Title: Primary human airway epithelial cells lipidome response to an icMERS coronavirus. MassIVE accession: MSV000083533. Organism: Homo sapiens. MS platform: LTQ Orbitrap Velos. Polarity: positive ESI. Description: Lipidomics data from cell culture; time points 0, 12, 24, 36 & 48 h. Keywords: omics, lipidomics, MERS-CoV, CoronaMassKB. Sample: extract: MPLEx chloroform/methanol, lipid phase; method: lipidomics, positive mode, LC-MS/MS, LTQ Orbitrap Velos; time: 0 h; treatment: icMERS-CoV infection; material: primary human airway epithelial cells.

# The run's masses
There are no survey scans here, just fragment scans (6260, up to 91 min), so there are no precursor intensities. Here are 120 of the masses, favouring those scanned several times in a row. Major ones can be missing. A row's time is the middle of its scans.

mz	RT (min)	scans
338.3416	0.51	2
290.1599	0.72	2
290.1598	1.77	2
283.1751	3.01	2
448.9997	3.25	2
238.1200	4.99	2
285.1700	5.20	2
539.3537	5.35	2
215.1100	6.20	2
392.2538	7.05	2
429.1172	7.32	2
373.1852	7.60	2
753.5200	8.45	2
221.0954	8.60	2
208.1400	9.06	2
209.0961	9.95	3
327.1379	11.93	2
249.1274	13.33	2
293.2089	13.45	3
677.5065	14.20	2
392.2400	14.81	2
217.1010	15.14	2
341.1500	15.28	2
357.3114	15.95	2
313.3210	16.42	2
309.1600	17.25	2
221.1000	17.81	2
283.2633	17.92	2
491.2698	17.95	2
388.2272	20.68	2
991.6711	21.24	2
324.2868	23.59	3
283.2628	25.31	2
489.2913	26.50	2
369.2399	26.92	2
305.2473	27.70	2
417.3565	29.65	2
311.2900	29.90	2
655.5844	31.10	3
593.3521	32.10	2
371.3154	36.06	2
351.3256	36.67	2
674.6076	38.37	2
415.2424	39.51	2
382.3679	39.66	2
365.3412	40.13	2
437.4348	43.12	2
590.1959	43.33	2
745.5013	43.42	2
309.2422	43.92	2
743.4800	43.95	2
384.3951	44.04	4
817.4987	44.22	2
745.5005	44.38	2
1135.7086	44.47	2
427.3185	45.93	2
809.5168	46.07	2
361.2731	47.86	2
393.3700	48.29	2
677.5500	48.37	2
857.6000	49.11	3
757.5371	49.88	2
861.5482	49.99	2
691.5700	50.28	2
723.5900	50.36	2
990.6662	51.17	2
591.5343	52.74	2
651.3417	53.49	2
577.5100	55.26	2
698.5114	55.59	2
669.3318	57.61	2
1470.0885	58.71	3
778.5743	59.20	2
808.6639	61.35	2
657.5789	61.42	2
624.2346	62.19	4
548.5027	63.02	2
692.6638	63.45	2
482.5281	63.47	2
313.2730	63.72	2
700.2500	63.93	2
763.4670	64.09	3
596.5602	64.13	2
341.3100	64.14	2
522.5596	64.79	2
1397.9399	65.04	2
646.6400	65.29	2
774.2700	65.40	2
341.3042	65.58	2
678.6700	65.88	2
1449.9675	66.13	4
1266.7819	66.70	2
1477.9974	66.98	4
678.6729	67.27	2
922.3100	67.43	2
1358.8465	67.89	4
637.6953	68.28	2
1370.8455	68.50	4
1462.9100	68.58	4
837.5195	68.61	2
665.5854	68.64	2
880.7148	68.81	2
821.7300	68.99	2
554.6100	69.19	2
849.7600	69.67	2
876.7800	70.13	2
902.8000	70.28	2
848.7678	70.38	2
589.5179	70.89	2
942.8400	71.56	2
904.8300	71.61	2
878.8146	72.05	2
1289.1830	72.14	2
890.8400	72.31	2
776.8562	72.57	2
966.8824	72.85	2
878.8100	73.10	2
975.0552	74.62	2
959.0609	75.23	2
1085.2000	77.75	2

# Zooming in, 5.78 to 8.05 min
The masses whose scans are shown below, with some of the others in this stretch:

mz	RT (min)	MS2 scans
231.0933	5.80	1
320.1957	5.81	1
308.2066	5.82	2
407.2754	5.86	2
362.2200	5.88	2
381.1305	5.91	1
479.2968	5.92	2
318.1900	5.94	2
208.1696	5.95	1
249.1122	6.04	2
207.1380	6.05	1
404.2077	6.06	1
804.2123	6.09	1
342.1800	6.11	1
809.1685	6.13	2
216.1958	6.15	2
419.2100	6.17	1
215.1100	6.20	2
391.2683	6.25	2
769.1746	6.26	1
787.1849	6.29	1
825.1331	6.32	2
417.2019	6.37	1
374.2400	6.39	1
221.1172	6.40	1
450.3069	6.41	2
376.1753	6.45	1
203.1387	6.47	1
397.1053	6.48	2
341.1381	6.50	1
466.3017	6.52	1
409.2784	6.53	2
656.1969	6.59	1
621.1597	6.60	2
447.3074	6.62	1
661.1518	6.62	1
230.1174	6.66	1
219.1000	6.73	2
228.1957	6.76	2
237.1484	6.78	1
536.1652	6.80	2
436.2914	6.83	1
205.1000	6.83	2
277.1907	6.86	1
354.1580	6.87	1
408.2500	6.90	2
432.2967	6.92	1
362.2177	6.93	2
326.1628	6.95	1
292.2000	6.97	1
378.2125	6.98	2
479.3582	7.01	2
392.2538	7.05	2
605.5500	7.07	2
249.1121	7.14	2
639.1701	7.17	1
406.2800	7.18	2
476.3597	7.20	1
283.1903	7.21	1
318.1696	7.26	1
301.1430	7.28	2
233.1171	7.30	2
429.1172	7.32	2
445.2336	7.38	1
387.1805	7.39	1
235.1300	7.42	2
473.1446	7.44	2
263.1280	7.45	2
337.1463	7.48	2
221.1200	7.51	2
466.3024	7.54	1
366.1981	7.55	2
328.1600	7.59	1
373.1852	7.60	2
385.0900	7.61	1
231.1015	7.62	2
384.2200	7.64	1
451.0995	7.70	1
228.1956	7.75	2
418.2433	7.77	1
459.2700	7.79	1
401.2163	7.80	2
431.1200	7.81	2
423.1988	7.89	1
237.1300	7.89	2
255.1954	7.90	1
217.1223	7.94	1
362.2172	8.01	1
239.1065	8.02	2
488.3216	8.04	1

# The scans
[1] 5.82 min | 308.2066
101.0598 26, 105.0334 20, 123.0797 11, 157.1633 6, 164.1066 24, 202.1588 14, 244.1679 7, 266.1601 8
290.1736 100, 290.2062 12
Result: Candidate ion formulas, none certain: C14H30NO6+ 0.74. Assuming C14H30NO6+: assigned ions: 266.1601 C11H24NO6+, 164.1066 C10H14NO+, 123.0797 C8H11O+, 105.0334 C7H5O+, 101.0598 C5H9O2+. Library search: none.

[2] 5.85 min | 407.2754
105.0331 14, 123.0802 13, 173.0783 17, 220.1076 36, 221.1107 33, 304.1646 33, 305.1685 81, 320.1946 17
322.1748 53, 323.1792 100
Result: Formula: undetermined. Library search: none.

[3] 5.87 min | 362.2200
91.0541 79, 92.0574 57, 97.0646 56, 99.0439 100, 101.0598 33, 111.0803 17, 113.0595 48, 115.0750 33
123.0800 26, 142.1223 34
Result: Tentative composition C17H32NO7+. Confidence 0.73.
Assigned peaks: 91.0541 C7H7+; 97.0646 C6H9O+; 99.0439 C5H7O2+; 101.0598 C5H9O2+; 111.0803 C7H11O+; 113.0595 C6H9O2+; 115.0750 C6H11O2+; 123.0800 C8H11O+

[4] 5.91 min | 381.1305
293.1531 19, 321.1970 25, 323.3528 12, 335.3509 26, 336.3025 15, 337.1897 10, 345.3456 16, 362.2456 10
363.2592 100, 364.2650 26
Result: Tentative composition C20H22NaO6+. Much of the strong signal is not assigned to this ion.

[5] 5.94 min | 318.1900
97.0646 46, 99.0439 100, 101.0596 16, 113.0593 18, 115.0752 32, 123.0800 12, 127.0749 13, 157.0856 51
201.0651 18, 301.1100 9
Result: Candidate ion formulas, none certain: C15H28NO6+ 0.57. Assuming C15H28NO6+: fragments: 157.0856 C8H13O3+, 127.0749 C7H11O2+, 123.0800 C8H11O+, 115.0752 C6H11O2+, 113.0593 C6H9O2+, 101.0596 C5H9O2+, 99.0439 C5H7O2+, 97.0646 C6H9O+. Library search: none.

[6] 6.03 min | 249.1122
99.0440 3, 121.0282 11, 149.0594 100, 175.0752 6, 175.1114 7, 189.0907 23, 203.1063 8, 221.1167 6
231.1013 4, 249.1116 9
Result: Ion formula C14H17O4+; adduct and structure open. Confidence 1.00.
Assigned peaks: 121.0282 C7H5O2+; 149.0594 C9H9O2+; 175.0752 C11H11O2+ loss of C3H6O2; 175.1114 C12H15O+ loss of C2H2O3; 189.0907 C12H13O2+ loss of C2H4O2; 203.1063 C13H15O2+ loss of CH2O2; 221.1167 C13H17O3+ loss of CO; 249.1116 precursor

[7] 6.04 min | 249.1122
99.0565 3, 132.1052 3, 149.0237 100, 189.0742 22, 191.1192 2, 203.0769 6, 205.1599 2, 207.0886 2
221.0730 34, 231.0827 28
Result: Tentative composition C14H17O4+. Confidence 0.51.
Assigned peaks: 149.0237 C8H5O3+

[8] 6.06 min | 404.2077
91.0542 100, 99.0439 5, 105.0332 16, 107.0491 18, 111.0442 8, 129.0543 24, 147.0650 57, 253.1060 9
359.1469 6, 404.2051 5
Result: Ion formula C22H30NO6+; adduct and structure open. Confidence 0.94.
Assigned peaks: 91.0542 C7H7+; 99.0439 C5H7O2+; 105.0332 C7H5O+; 107.0491 C7H7O+; 111.0442 C6H7O2+; 129.0543 C6H9O3+; 147.0650 C6H11O4+; 253.1060 C13H17O5+; 359.1469 C20H23O6+ loss of C2H7N; 404.2051 precursor

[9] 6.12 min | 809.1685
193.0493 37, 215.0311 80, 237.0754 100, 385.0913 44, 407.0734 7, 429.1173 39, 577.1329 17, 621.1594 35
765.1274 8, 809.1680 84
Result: Likely formula C40H34O17 ([M+Na]+, ion C40H34NaO17+). Confidence 0.98. Class: Carboxylic acids and derivatives.
Ranked candidates for C40H34O17 [M+Na]+: O=C(O)c1ccc(C(=O)OCCOC(=O)c2ccc(C(=O)OCCOC(=O)c3ccc(C(=O)OCCOC(=O)c4ccc(C(=O)OCCO)cc4)cc3)cc2)cc1 (41%); O=C(O)c1ccccc1C(=O)OCCOC(=O)c1ccccc1C(=O)OCCOC(=O)c1ccccc1C(=O)OCCOC(=O)c1ccccc1C(=O)OCCO (in silico) (5%); not listed (54%)
Assigned peaks: 193.0493 C10H9O4+; 215.0311 C10H8NaO4+; 237.0754 C12H13O5+; 809.1680 precursor

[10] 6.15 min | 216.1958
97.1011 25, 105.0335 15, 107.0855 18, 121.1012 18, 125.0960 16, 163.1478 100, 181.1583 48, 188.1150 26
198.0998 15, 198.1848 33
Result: Likely formula C12H25NO2 ([M+H]+, ion C12H26NO2+). Confidence 0.84.
Ranked candidates for C12H25NO2 [M+H]+: 12-hydroxydodecanamide, NC(=O)CCCCCCCCCCCO (16%); 12-Aminododecanoic acid, NCCCCCCCCCCCC(=O)O (4%); not listed (80%)
Assigned peaks: 97.1011 C7H13+; 107.0855 C8H11+; 121.1012 C9H13+; 163.1478 C12H19+ loss of 2 H2O + NH3; 181.1583 C12H21O+ loss of H2O + NH3; 198.1848 C12H24NO+ loss of H2O

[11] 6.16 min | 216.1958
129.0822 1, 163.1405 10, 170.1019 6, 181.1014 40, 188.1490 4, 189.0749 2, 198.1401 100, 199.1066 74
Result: Tentative composition C12H26NO2+. Much of the strong signal is not assigned to this ion.

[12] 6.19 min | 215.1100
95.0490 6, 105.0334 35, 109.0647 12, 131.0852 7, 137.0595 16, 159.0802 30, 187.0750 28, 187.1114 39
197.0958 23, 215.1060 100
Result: Formula: undetermined. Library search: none.

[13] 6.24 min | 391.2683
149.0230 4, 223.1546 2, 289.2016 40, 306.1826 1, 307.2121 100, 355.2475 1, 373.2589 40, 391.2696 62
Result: Likely formula C21H34N4O3 ([M+H]+, ion C21H35N4O3+). Confidence 0.93.
Ranked candidates for C21H34N4O3 [M+H]+: CCCCC(=O)Nc1cc(NC(=O)CCCC)c(NC(=O)CCCC)cc1N (in silico) (13%); CC(C)(C)C(=O)Nc1cc(NC(=O)C(C)(C)C)c(NC(=O)C(C)(C)C)cc1N (in silico) (5%); not listed (82%)
Assigned peaks: 149.0230 C8H5O3+; 289.2016 C16H25N4O+; 307.2121 C16H27N4O2+ loss of C5H8O; 373.2589 C21H33N4O2+ loss of H2O; 391.2696 precursor

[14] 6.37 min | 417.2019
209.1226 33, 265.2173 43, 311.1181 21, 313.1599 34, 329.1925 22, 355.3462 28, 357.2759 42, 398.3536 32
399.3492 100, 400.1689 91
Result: Tentative composition C22H29N2O6+. Another ion of the same compound would help confirm this. Much of the strong signal is not assigned to this ion.

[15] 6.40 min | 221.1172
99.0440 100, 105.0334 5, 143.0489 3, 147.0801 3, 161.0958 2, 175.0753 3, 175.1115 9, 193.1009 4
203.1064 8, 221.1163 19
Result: Ion formula C13H17O3+; adduct and structure open. Confidence 1.00.
Assigned peaks: 99.0440 C5H7O2+; 105.0334 C7H5O+; 175.1115 C12H15O+ loss of CH2O2; 203.1064 C13H15O2+ loss of H2O; 221.1163 precursor

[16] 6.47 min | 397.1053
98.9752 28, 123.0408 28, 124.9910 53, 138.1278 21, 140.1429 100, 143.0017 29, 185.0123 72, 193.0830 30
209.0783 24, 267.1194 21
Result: Tentative composition C20H22KO6+. Another ion of the same compound would help confirm this.

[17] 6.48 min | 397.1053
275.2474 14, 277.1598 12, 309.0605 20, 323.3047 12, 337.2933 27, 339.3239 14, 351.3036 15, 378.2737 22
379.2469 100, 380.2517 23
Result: Tentative composition C20H22KO6+. Another ion of the same compound would help confirm this. Much of the strong signal is not assigned to this ion.

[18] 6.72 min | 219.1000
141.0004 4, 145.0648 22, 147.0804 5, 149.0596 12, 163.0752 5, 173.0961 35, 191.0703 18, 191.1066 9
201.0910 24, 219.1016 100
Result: Ion formula C13H15O3+; adduct and structure open. Confidence 1.00.
Assigned peaks: 145.0648 C10H9O+ loss of C3H6O2; 147.0804 C10H11O+ loss of C3H4O2; 149.0596 C9H9O2+ loss of C4H6O; 163.0752 C10H11O2+ loss of C3H4O; 173.0961 C12H13O+ loss of CH2O2; 191.0703 C11H11O3+ loss of C2H4; 191.1066 C12H15O2+ loss of CO; 201.0910 C13H13O2+ loss of H2O; 219.1016 precursor

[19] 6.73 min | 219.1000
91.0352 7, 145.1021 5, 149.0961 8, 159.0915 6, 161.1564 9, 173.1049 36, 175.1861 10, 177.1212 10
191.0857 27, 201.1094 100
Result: Ion formula C13H15O3+; adduct and structure open. A better scan would help confirm this. Much of the strong signal is not assigned to this ion.

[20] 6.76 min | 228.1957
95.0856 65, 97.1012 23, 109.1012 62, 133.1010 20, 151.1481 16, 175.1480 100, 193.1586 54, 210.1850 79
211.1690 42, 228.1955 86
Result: Ion formula C13H26NO2+; adduct and structure open. Confidence 1.00. Class: Fatty Acyls.
Assigned peaks: 95.0856 C7H11+; 97.1012 C7H13+; 109.1012 C8H13+; 133.1010 C10H13+; 151.1481 C11H19+ loss of C2H7NO2; 175.1480 C13H19+ loss of 2 H2O + NH3; 193.1586 C13H21O+ loss of H2O + NH3; 210.1850 C13H24NO+ loss of H2O; 211.1690 C13H23O2+ loss of NH3; 228.1955 precursor

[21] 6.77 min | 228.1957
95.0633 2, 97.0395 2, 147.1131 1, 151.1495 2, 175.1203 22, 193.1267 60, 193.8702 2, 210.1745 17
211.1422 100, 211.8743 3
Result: Ion formula C13H26NO2+; adduct and structure open. A better scan would help confirm this. Much of the strong signal is not assigned to this ion.

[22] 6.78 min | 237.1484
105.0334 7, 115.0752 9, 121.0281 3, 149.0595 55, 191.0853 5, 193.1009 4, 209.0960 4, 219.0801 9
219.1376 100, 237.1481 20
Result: Ion formula C14H21O3+; adduct and structure open. Confidence 1.00. Class: Organooxygen compounds.
Assigned peaks: 105.0334 C7H5O+; 115.0752 C6H11O2+; 149.0595 C9H9O2+ loss of C5H12O; 219.1376 C14H19O2+ loss of H2O; 237.1481 precursor

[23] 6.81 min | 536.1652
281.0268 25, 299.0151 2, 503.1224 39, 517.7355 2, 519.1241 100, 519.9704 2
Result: Reads as siloxane background ion. A better scan would help confirm this. Confidence 0.93.

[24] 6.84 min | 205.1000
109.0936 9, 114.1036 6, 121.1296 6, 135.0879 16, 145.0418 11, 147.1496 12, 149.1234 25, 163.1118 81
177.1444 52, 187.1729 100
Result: Formula: undetermined. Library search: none.

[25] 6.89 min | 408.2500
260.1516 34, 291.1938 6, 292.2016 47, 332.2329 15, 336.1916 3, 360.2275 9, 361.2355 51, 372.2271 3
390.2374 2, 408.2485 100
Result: Candidate ion formulas, none certain: C19H39NO6P+ 0.73. If right, neutral C19H38NO6P, [M+H]+. Assuming C19H39NO6P+: fragment formulas: 390.2374 C19H37NO5P+, 372.2271 C19H35NO4P+, 360.2275 C18H35NO4P+, 336.1916 C15H31NO5P+, 332.2329 C17H35NO3P+, 292.2016 C14H31NO3P+, 291.1938 C18H27O3+. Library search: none.

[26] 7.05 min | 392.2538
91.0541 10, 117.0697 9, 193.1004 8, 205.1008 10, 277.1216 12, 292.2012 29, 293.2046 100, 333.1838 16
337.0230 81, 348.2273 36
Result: Fragments with one fitting formula: 117.0697 C9H9+, 91.0541 C7H7+. Formula: undetermined. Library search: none.

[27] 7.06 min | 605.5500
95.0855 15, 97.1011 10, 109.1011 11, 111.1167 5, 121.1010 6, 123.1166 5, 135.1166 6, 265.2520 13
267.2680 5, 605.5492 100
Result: Likely formula C39H74O5 ([M+H-H2O]+, ion C39H73O4+). Confidence 0.95. Class: Glycerolipids.
Assigned peaks: 95.0855 C7H11+; 97.1011 C7H13+; 109.1011 C8H13+; 111.1167 C8H15+; 121.1010 C9H13+; 123.1166 C9H15+; 135.1166 C10H15+; 265.2520 C18H33O+; 267.2680 C18H35O+; 605.5492 precursor

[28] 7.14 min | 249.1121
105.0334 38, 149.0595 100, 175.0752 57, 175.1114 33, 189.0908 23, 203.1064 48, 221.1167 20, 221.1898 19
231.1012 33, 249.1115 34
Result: Ion formula C14H17O4+; adduct and structure open. Confidence 1.00.
Assigned peaks: 105.0334 C7H5O+; 149.0595 C9H9O2+; 175.0752 C11H11O2+ loss of C3H6O2; 175.1114 C12H15O+ loss of C2H2O3; 189.0908 C12H13O2+ loss of C2H4O2; 203.1064 C13H15O2+ loss of CH2O2; 221.1167 C13H17O3+ loss of CO; 231.1012 C14H15O3+ loss of H2O; 249.1115 precursor

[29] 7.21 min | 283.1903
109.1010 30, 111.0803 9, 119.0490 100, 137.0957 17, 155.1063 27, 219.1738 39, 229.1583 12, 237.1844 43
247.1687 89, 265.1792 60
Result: Ion formula C16H27O4+; adduct and structure open. Confidence 0.99.
Assigned peaks: 109.1010 C8H13+; 111.0803 C7H11O+; 119.0490 C8H7O+; 137.0957 C9H13O+; 155.1063 C9H15O2+; 219.1738 C15H23O+ loss of CH2O2 + H2O; 229.1583 C16H21O+ loss of 3 H2O; 237.1844 C15H25O2+ loss of CH2O2; 247.1687 C16H23O2+ loss of 2 H2O; 265.1792 C16H25O3+ loss of H2O

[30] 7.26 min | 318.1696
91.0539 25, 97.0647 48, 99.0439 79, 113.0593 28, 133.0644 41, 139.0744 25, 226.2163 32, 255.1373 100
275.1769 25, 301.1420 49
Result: Likely formula C18H20O4 ([M+NH4]+, ion C18H24NO4+). Confidence 0.83.
Assigned peaks: 91.0539 C7H7+; 97.0647 C6H9O+; 99.0439 C5H7O2+; 113.0593 C6H9O2+; 133.0644 C9H9O+; 139.0744 C8H11O2+; 255.1373 C17H19O2+ loss of CH5NO2; 301.1420 C18H21O4+ loss of NH3

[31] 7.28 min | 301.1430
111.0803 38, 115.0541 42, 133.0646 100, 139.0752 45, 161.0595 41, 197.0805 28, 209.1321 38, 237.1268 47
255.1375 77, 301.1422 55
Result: Ion formula C18H21O4+; adduct and structure open. Confidence 1.00.
Assigned peaks: 111.0803 C7H11O+; 115.0541 C9H7+; 133.0646 C9H9O+; 139.0752 C8H11O2+; 161.0595 C10H9O2+; 197.0805 C10H13O4+; 209.1321 C16H17+ loss of C2H4O4; 237.1268 C17H17O+ loss of CH2O2 + H2O; 255.1375 C17H19O2+ loss of CH2O2; 301.1422 precursor

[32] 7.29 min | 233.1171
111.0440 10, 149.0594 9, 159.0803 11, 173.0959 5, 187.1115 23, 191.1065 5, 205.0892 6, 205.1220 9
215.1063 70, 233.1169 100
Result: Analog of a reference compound (CCC=Cc1oc(O)c2c1CCC=C2); mass difference +42.0106, +C2H2O. Formula C14H16O3, [M+H]+. The link is tentative.
Assigned peaks: 111.0440 C6H7O2+; 149.0594 C9H9O2+ loss of C5H8O; 159.0803 C11H11O+ loss of C3H6O2; 173.0959 C12H13O+ loss of C2H4O2; 187.1115 C13H15O+ loss of CH2O2; 191.1065 C12H15O2+ loss of C2H2O; 205.1220 C13H17O2+ loss of CO; 215.1063 C14H15O2+ loss of H2O; 233.1169 precursor

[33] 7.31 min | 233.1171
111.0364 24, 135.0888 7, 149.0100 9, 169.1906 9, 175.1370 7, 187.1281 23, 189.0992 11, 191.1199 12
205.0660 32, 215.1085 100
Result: Likely formula C14H16O3 ([M+H]+, ion C14H17O3+). Much of the strong signal is not assigned to this ion.

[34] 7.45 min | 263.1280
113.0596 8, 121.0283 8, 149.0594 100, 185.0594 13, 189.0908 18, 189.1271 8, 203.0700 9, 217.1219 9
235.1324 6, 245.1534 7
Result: Ion formula C15H19O4+; adduct and structure open. Confidence 1.00.
Assigned peaks: 113.0596 C6H9O2+; 121.0283 C7H5O2+; 149.0594 C9H9O2+; 185.0594 C12H9O2+; 189.0908 C12H13O2+ loss of C3H6O2; 189.1271 C13H17O+ loss of C2H2O3; 203.0700 C12H11O3+ loss of C3H8O; 217.1219 C14H17O2+ loss of CH2O2; 235.1324 C14H19O3+ loss of CO

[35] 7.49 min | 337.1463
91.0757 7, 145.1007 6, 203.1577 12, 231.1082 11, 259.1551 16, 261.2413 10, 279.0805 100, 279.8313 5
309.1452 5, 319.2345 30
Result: Fragments with one fitting formula: 145.1007 C11H13+, 91.0757 C4H11O2+. Formula: undetermined. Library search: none.

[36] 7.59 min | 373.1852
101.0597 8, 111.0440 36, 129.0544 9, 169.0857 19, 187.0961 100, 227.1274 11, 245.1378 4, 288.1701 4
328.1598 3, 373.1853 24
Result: Ion formula C18H29O8+; adduct and structure open. Confidence 0.96.
Assigned peaks: 101.0597 C5H9O2+; 111.0440 C6H7O2+; 129.0544 C6H9O3+; 169.0857 C9H13O3+; 187.0961 C9H15O4+; 227.1274 C12H19O4+; 245.1378 C12H21O5+; 373.1853 precursor

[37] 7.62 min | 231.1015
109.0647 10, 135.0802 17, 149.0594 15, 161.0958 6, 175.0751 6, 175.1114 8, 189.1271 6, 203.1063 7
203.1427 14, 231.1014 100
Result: Ion formula C14H15O3+; adduct and structure open. Confidence 1.00.
Assigned peaks: 109.0647 C7H9O+; 135.0802 C9H11O+ loss of C5H4O2; 149.0594 C9H9O2+ loss of C5H6O; 161.0958 C11H13O+ loss of C3H2O2; 175.0751 C11H11O2+ loss of C3H4O; 175.1114 C12H15O+ loss of C2O2; 203.1063 C13H15O2+ loss of CO; 231.1014 precursor

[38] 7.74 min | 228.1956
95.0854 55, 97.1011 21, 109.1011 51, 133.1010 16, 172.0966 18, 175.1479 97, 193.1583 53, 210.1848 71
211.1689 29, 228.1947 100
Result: Ion formula C13H26NO2+; adduct and structure open. Confidence 1.00. Class: Fatty Acyls.
Assigned peaks: 95.0854 C7H11+; 97.1011 C7H13+; 109.1011 C8H13+; 133.1010 C10H13+; 175.1479 C13H19+ loss of 2 H2O + NH3; 193.1583 C13H21O+ loss of H2O + NH3; 210.1848 C13H24NO+ loss of H2O; 211.1689 C13H23O2+ loss of NH3; 228.1947 precursor

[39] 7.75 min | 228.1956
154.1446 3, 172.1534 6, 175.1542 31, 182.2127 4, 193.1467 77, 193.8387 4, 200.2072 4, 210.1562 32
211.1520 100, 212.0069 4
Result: Tentative composition C13H26NO2+. Much of the strong signal is not assigned to this ion.

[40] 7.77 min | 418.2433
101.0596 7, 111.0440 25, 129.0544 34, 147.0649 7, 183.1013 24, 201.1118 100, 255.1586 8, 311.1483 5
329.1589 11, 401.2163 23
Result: [M+NH4]+ of C20H32O8. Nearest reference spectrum (AA-BD)2 cylic, O=C1CCCCC(=O)OCCCCOC(=O)CCCCC(=O)OCCCCO1; the fit is partial, so an isomer is as likely.
Assigned peaks: 101.0596 C5H9O2+; 111.0440 C6H7O2+; 129.0544 C6H9O3+; 147.0649 C6H11O4+; 183.1013 C10H15O3+; 201.1118 C10H17O4+; 255.1586 C14H23O4+; 401.2163 C20H33O8+ loss of NH3

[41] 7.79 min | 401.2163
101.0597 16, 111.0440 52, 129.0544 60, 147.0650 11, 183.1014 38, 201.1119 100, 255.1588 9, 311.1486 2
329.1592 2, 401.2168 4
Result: Elutes with scan 40, and the two masses fit one molecule, C20H32O8, as [M+NH4]+ there and [M+H]+ here. That would make the ion C20H33O8+.
Assigned peaks: 101.0597 C5H9O2+; 111.0440 C6H7O2+; 129.0544 C6H9O3+; 147.0650 C6H11O4+; 183.1014 C10H15O3+; 201.1119 C10H17O4+; 255.1588 C14H23O4+; 401.2168 precursor

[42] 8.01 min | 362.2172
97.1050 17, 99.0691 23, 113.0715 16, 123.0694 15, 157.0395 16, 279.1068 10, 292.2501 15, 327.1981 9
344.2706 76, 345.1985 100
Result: Fragments with one fitting formula: 113.0715 C5H9N2O+. Formula: undetermined. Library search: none.

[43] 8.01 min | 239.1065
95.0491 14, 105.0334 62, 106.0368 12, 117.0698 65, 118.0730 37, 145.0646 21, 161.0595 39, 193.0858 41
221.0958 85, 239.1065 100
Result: Likely formula C16H14O2 ([M+H]+, ion C16H15O2+). Confidence 0.97.
Assigned peaks: 95.0491 C6H7O+; 105.0334 C7H5O+; 117.0698 C9H9+; 145.0646 C10H9O+ loss of C6H6O; 161.0595 C10H9O2+ loss of C6H6; 221.0958 C16H13O+ loss of H2O; 239.1065 precursor

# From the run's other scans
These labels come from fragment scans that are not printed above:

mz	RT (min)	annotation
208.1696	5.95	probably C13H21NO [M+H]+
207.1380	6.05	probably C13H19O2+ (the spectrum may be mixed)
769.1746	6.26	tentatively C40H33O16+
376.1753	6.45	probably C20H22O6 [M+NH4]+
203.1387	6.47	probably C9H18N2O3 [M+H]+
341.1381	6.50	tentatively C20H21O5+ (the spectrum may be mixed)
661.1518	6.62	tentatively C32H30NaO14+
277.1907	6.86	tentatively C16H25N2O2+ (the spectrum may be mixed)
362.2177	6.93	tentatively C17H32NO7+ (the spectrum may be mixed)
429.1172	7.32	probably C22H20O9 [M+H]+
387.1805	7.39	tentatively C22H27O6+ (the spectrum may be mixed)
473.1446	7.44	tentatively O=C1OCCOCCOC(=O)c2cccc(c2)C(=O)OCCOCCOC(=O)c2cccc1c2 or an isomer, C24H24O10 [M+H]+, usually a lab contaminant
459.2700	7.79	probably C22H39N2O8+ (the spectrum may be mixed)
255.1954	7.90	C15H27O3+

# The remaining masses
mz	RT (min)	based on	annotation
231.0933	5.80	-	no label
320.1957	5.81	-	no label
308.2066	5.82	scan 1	no label
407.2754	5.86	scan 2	no label
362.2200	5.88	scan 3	tentatively C17H32NO7+
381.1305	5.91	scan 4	tentatively C20H22NaO6+ (the spectrum may be mixed)
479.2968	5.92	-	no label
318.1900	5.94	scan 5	no label
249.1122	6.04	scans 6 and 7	C14H17O4+
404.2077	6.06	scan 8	C22H30NO6+
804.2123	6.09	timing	probably [M+NH4]+ of the molecule that gives 809.1685 (C40H34O17)
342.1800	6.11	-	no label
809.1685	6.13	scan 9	probably C40H34O17 [M+Na]+
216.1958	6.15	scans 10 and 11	probably C12H25NO2 [M+H]+
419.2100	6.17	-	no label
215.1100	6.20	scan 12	no label
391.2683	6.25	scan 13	probably C21H34N4O3 [M+H]+
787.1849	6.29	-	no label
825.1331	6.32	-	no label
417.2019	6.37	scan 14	tentatively C22H29N2O6+ (the spectrum may be mixed)
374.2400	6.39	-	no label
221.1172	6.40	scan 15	C13H17O3+
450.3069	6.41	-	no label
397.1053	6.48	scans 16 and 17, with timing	probably [M+K]+ of the molecule that gives 376.1753 (C20H22O6)
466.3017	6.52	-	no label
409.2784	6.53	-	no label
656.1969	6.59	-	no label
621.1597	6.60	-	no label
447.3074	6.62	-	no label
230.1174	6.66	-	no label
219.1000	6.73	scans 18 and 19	C13H15O3+
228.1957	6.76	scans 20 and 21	C13H26NO2+
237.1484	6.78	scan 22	C14H21O3+
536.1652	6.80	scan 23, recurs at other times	probably a siloxane background ion (perhaps background, or a peak's tail)
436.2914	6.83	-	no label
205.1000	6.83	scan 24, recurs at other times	no label (perhaps background, or a peak's tail)
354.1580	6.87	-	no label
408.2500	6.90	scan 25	no label
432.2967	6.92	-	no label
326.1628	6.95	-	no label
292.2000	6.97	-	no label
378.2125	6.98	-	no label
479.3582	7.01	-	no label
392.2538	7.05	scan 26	no label
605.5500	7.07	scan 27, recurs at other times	probably C39H74O5 [M+H-H2O]+ (perhaps background, or a peak's tail)
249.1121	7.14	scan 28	C14H17O4+
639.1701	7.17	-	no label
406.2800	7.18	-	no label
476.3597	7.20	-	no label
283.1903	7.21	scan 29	C16H27O4+
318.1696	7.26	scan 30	probably C18H20O4 [M+NH4]+
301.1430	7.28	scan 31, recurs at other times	C18H21O4+ (perhaps background, or a peak's tail)
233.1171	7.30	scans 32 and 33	probably C14H16O3 [M+H]+
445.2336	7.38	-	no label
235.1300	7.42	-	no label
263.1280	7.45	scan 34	C15H19O4+
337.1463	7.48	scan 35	no label
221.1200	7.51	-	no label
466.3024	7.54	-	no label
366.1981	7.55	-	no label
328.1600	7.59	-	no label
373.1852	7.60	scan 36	C18H29O8+
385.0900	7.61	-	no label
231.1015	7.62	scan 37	C14H15O3+
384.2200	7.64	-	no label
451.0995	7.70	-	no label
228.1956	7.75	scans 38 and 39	C13H26NO2+
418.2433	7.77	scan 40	tentatively (AA-BD)2 cylic or an isomer, C20H32O8 [M+NH4]+, usually a lab contaminant
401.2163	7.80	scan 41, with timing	probably [M+H]+ of the molecule that gives 418.2433 (tentatively (AA-BD)2 cylic or an isomer), usually a lab contaminant
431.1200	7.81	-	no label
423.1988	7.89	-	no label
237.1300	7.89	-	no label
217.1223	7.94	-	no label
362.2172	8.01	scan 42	no label
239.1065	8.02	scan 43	probably C16H14O2 [M+H]+
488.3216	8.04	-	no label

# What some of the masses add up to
- At 6.13 min, 2 masses probably come from one molecule, C40H34O17: 809.1685 [M+Na]+ and 804.2123 [M+NH4]+.
- At 6.45 min, 2 masses probably come from one molecule, C20H22O6: 376.1753 [M+NH4]+ and 397.1053 [M+K]+.
- At 7.77 min, 2 masses probably come from one molecule, tentatively (AA-BD)2 cylic or an isomer (C20H32O8), usually a lab contaminant: 418.2433 [M+NH4]+ and 401.2163 [M+H]+.